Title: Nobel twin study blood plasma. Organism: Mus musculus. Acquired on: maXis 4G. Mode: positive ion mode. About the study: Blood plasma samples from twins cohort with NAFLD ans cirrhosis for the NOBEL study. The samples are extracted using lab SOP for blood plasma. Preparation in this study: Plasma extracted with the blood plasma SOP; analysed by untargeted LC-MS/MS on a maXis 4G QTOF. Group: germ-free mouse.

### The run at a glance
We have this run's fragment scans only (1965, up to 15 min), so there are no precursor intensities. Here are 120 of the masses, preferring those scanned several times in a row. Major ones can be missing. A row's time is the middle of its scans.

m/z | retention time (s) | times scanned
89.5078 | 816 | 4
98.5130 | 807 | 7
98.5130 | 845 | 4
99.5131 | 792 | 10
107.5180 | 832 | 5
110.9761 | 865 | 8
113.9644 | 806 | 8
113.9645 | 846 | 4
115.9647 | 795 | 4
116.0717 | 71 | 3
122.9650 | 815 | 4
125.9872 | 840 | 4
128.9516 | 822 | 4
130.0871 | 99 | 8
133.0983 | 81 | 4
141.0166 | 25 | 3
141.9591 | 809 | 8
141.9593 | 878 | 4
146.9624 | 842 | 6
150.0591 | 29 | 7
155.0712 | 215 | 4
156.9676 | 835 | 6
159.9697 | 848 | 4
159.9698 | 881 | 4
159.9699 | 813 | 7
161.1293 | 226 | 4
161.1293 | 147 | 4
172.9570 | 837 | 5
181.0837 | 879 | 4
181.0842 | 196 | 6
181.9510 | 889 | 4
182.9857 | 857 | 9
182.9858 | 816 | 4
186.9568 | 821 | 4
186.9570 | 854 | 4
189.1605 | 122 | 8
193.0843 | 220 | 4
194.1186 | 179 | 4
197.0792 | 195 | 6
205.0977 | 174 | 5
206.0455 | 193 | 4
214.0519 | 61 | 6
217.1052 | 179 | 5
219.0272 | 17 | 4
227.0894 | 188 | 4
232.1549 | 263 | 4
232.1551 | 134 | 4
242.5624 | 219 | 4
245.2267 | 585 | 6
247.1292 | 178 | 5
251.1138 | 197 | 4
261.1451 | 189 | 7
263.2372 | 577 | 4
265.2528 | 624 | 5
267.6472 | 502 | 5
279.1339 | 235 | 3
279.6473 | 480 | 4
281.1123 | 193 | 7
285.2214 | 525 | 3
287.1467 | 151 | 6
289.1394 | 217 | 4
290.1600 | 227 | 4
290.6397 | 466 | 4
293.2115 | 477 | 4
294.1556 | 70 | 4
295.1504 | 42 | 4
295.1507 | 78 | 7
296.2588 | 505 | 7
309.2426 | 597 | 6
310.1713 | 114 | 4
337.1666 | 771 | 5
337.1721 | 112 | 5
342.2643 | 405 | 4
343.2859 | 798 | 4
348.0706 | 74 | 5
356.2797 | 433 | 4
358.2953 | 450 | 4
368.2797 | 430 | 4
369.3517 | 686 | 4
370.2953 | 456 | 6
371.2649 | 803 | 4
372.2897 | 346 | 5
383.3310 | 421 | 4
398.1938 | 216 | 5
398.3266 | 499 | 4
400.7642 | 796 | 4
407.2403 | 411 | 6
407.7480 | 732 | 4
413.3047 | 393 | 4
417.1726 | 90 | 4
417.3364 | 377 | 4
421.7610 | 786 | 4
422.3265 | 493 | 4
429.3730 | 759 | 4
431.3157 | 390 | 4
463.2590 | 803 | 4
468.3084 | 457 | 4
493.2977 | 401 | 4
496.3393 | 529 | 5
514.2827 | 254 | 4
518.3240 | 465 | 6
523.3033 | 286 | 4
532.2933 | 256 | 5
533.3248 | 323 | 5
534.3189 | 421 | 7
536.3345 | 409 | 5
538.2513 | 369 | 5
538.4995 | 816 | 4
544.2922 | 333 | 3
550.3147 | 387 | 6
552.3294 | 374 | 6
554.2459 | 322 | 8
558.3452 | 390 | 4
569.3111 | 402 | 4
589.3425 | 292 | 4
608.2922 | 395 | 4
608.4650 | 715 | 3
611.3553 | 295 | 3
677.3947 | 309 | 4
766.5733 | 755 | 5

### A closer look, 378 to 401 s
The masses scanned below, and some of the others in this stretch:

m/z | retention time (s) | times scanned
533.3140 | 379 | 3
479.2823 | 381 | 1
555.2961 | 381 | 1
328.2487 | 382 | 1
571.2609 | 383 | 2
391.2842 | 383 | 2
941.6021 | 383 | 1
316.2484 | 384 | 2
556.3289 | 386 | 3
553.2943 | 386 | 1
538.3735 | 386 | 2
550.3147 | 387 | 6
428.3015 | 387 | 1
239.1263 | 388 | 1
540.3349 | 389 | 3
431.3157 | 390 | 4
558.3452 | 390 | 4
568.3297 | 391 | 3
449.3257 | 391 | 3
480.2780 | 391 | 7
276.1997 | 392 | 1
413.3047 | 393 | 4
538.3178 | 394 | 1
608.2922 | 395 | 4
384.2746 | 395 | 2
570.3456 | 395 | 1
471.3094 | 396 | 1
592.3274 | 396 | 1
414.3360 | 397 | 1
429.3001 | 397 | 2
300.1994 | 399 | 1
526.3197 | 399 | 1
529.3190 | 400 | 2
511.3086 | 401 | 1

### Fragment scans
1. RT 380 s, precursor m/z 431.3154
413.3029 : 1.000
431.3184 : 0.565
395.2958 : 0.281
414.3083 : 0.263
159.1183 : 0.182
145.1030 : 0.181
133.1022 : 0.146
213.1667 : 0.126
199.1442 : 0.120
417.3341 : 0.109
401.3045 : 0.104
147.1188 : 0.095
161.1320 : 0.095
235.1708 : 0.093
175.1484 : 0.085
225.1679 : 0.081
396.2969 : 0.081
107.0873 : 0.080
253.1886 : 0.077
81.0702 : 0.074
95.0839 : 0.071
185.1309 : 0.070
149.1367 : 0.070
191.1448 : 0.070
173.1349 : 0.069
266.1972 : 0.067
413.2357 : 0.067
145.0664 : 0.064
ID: Precursor loses 2 H2O to 395.2958. Fragments: 395.2958 C27H39O2+, 159.1183 C12H15+. Composition C27H43O4+; not identified further.

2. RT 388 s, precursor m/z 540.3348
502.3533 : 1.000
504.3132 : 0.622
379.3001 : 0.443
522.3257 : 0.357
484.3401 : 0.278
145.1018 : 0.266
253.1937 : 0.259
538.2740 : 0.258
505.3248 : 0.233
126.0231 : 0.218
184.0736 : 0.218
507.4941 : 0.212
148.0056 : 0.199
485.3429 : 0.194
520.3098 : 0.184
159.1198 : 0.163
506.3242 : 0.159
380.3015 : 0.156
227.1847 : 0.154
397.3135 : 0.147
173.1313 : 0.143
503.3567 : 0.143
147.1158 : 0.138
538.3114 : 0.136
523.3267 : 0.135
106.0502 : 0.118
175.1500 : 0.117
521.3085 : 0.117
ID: Precursor loses H2O to 522.3257. Assigned product ions: 522.3257 C29H48NO5S+, 379.3001 C27H39O+, 145.1018 C11H13+. Tentative composition C29H50NO6S+.

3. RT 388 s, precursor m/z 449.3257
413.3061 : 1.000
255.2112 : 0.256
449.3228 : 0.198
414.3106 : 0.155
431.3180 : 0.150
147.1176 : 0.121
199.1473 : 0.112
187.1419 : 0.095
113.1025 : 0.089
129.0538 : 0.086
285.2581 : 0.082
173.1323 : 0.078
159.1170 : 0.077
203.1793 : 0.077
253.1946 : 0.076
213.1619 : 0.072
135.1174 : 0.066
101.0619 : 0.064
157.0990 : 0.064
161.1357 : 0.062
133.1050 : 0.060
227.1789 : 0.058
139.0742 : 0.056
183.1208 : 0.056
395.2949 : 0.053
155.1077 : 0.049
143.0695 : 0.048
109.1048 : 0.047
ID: Assigned product ions: 413.3061 C27H41O3+, 255.2112 C19H27+. Composition C27H45O5+; not identified further. Estimated probability 0.99. Class: Steroids and steroid derivatives.

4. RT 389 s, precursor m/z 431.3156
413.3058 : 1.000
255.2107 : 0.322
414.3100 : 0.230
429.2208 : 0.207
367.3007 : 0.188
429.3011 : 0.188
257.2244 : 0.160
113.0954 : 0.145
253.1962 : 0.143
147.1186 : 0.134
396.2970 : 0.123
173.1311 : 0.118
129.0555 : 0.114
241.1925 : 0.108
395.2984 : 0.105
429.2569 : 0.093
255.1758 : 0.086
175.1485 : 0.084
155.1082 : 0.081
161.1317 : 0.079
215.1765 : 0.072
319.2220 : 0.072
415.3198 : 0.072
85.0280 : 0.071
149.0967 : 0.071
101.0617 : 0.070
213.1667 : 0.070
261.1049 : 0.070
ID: Assigned ions: 413.3058 C27H41O3+, 367.3007 C26H39O+, 255.2107 C19H27+, 253.1962 C19H25+, 147.1186 C11H15+, 129.0555 C6H9O3+. Composition C27H43O4+; not identified further. Estimated probability 0.99.

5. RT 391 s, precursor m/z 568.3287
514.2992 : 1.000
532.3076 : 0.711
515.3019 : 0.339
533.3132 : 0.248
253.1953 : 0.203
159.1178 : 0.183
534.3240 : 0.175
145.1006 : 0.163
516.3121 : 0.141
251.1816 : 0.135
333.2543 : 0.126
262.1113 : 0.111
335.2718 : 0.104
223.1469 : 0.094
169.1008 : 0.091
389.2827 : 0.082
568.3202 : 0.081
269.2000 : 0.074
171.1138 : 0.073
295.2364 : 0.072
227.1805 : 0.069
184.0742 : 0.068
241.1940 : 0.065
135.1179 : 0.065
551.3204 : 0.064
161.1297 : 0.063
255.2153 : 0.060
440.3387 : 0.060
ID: Precursor loses 3 H2O to 514.2992. Tentative composition C30H50NO7S+. A better scan would help confirm this. Estimated probability 0.77.

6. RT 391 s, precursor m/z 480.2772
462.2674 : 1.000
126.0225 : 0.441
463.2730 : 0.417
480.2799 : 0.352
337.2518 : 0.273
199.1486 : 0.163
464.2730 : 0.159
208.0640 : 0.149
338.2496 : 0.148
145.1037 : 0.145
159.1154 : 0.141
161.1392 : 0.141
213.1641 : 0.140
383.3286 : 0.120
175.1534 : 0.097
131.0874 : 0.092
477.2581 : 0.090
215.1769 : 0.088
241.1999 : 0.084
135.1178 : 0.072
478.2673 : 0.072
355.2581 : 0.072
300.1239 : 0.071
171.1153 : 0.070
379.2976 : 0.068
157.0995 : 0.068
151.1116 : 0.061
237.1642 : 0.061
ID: Fragment formulas: 462.2674 C26H40NO4S+, 338.2496 C23H32NO+, 213.1641 C16H21+, 208.0640 C7H14NO4S+, 199.1486 C15H19+, 126.0225 C2H8NO3S+. Composition C26H42NO5S+; not identified further. Estimated probability 0.99. Class: Steroids and steroid derivatives.

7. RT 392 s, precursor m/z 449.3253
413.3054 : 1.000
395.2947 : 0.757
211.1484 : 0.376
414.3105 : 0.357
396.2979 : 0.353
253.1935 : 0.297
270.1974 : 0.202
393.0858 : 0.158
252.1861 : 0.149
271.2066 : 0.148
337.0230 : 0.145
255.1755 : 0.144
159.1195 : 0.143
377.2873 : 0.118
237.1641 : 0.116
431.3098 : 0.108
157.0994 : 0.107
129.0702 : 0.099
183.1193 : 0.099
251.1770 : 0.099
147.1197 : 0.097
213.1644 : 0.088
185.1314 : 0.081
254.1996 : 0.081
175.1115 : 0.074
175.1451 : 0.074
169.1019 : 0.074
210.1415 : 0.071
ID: Precursor loses 2 H2O to 413.3054, 3 H2O to 395.2947. Tentative composition C27H45O5+. This ion alone may not settle the call. Estimated probability 0.77.

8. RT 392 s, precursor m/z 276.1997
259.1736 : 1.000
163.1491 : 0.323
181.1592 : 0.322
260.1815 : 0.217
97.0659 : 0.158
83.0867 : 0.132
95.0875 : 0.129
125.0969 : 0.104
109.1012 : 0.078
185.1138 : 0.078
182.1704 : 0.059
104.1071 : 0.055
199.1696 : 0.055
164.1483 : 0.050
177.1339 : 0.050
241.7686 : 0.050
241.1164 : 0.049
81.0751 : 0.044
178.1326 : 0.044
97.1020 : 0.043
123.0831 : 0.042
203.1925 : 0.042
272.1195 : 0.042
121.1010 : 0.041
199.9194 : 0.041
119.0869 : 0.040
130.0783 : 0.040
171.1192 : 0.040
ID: Precursor loses NH3 to 259.1736. Small ions: 104.1071 C5H14NO+, 83.0867 C6H11+. Tentative formulas, best first: C14H30NO2S+, score 0.66. The first would be C14H29NO2S as [M+H]+.

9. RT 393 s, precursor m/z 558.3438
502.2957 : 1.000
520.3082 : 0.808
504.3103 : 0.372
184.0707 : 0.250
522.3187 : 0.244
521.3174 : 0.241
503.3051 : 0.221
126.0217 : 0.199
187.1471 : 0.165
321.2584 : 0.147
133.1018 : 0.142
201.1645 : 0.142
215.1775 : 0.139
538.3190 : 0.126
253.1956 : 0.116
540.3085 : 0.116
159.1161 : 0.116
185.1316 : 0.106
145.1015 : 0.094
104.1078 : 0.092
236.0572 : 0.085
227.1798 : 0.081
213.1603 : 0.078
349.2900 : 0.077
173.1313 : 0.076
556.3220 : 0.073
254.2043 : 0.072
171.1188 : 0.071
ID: Tentative composition C29H52NO7S+.

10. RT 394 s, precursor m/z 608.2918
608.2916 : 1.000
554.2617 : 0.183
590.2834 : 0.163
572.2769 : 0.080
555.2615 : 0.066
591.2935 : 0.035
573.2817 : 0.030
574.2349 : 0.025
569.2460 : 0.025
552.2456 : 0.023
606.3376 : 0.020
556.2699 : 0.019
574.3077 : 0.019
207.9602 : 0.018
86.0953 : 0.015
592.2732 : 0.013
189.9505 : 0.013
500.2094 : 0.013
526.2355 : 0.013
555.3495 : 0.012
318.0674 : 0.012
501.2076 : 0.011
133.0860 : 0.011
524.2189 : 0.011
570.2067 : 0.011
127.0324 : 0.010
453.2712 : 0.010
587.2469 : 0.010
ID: Precursor loses H2O to 590.2834, H2S to 574.3077, 3 H2O to 554.2617.

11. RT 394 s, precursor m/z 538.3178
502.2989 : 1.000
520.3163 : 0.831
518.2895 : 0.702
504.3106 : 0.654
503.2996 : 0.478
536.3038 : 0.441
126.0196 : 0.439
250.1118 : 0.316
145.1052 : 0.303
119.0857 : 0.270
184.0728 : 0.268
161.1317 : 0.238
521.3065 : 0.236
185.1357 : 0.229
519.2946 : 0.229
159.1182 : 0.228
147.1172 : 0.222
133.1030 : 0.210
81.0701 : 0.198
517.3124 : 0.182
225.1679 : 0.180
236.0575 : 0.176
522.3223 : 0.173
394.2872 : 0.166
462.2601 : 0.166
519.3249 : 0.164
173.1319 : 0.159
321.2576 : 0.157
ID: Precursor loses 2 H2O to 502.2989. Small ions: 159.1182 C12H15+, 147.1172 C11H15+, 126.0196 C5H4NO3+, 119.0857 C9H11+, 81.0701 C6H9+.

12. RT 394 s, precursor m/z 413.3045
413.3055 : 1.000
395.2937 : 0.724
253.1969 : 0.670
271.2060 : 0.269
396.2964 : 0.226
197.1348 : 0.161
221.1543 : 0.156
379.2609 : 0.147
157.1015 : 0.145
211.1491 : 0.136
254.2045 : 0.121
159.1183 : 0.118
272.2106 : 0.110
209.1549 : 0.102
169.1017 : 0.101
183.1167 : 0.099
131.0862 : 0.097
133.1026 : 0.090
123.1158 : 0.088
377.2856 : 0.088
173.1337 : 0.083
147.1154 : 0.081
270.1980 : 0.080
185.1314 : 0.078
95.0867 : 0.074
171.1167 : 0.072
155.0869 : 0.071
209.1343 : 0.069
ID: Precursor loses 2 H2O to 377.2856. Assigned product ions: 271.2060 C19H27O+, 253.1969 C19H25+. C27H41O3+; most likely C27H40O3 as [M+H]+. No structure assigned. Estimated probability 0.70. Class: Steroids and steroid derivatives.
Ranked candidates for C27H40O3 [M+H]+:
Episceptrumgenin, C=C1CCC2(OC1)OC1CC3C4CC=C5CC(O)CCC5(C)C4CCC3(C)C1C2C 22%
Calcipotriol, C=C1C(=CC=C2CCCC3(C)C2CCC3C(C)C=CC(O)C2CC2)CC(O)CC1O 15%
C=C1CCC2(OC1)OC1CC3C4CC=C5CCCC(O)C5(C)C4CCC3(C)C1C2C 14%
something else 49%

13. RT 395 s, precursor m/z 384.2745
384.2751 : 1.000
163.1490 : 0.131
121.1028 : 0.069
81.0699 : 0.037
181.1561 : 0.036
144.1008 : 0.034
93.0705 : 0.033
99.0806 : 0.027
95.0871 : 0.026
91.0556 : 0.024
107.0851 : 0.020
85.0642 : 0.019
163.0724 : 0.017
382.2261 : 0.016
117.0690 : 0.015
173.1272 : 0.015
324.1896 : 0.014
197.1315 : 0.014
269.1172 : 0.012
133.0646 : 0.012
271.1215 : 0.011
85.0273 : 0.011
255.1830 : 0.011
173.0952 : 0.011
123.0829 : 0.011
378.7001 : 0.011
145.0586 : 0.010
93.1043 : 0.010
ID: Tentative composition C21H38NO5+.

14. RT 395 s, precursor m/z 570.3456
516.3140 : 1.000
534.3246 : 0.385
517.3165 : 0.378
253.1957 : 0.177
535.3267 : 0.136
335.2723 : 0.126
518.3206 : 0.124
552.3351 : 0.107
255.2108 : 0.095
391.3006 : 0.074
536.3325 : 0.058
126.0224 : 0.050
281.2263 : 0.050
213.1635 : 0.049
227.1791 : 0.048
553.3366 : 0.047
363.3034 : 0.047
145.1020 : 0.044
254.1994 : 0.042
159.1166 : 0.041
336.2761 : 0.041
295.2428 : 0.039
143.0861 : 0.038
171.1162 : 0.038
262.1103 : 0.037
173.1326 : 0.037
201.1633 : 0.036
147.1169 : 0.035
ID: Tentative composition C30H52NO7S+. This ion alone may not settle the call.

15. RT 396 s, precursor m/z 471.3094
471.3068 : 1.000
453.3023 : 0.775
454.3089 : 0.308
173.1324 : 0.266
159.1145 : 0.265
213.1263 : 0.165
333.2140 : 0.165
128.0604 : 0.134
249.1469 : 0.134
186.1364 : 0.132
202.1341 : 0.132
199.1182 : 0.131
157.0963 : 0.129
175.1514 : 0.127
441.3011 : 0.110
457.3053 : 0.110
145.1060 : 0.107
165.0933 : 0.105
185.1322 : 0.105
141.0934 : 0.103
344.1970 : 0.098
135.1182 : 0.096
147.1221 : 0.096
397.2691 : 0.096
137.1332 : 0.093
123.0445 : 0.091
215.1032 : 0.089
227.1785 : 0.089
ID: Precursor loses H2O to 453.3023, CH2O to 441.3011. Small ions: 137.1332 C10H17+, 135.1182 C10H15+.

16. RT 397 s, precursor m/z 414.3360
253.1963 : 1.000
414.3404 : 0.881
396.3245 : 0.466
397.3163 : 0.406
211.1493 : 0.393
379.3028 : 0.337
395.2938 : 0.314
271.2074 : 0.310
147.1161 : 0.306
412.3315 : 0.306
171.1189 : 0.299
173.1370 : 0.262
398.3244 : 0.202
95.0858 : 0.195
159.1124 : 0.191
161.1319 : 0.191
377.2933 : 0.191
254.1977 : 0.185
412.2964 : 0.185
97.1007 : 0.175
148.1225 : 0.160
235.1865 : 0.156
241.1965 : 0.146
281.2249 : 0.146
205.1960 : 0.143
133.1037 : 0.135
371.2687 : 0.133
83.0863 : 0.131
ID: Tentatively Solasodine, CC1CCC2(NC1)OC1CC3C4CC=C5CC(O)CCC5(C)C4CCC3(C)C1C2C (C27H43NO2, [M+H]+).

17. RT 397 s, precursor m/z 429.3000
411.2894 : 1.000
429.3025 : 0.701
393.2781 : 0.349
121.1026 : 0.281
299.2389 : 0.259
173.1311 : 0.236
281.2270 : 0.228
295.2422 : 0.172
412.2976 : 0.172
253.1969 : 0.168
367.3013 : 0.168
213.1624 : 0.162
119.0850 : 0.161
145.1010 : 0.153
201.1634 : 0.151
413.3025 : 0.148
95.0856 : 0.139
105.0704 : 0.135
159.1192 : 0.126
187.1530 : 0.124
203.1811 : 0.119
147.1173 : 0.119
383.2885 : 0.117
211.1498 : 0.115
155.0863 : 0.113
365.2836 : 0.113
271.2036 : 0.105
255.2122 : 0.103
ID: Composition C27H41O4+; not identified further. Estimated probability 0.97.

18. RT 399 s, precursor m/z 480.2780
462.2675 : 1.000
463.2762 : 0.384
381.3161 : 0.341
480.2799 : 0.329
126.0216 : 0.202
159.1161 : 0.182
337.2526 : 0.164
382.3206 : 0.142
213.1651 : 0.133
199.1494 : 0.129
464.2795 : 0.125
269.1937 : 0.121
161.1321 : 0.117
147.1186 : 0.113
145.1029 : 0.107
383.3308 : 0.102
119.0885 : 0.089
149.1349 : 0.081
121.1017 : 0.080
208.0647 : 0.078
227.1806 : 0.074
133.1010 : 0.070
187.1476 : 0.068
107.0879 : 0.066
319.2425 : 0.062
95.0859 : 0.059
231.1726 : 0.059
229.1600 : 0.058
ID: Fragments: 462.2675 C26H40NO4S+, 126.0216 C2H8NO3S+. Composition C26H42NO5S+; not identified further. Estimated probability 0.99. Class: Steroids and steroid derivatives.

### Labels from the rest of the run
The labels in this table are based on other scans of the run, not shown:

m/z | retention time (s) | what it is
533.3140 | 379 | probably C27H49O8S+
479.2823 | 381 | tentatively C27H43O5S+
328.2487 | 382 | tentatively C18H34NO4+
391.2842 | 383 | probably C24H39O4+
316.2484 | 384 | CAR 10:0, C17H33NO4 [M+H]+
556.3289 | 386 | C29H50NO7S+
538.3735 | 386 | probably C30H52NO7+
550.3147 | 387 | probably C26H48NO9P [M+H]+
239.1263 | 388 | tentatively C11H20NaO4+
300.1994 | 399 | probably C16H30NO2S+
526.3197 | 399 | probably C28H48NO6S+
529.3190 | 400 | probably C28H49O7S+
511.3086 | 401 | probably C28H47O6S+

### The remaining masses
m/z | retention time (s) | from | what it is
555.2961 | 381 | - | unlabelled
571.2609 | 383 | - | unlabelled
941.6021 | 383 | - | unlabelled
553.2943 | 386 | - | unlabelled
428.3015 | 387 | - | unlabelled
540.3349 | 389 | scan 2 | tentatively C29H50NO6S+
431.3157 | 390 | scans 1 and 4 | probably C27H43O4+
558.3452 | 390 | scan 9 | tentatively C29H52NO7S+
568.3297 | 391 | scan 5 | tentatively C30H50NO7S+
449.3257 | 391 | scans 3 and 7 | C27H45O5+
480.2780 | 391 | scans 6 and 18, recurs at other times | C26H42NO5S+ (perhaps background, or a peak's tail)
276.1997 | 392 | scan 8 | unlabelled
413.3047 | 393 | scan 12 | probably C27H40O3 [M+H]+
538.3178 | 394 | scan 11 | unlabelled
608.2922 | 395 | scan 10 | unlabelled
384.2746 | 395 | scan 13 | tentatively C21H38NO5+
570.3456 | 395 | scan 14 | tentatively C30H52NO7S+
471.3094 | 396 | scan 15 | unlabelled
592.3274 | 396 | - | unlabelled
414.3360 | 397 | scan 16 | tentatively Solasodine, C27H43NO2 [M+H]+
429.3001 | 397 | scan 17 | C27H41O4+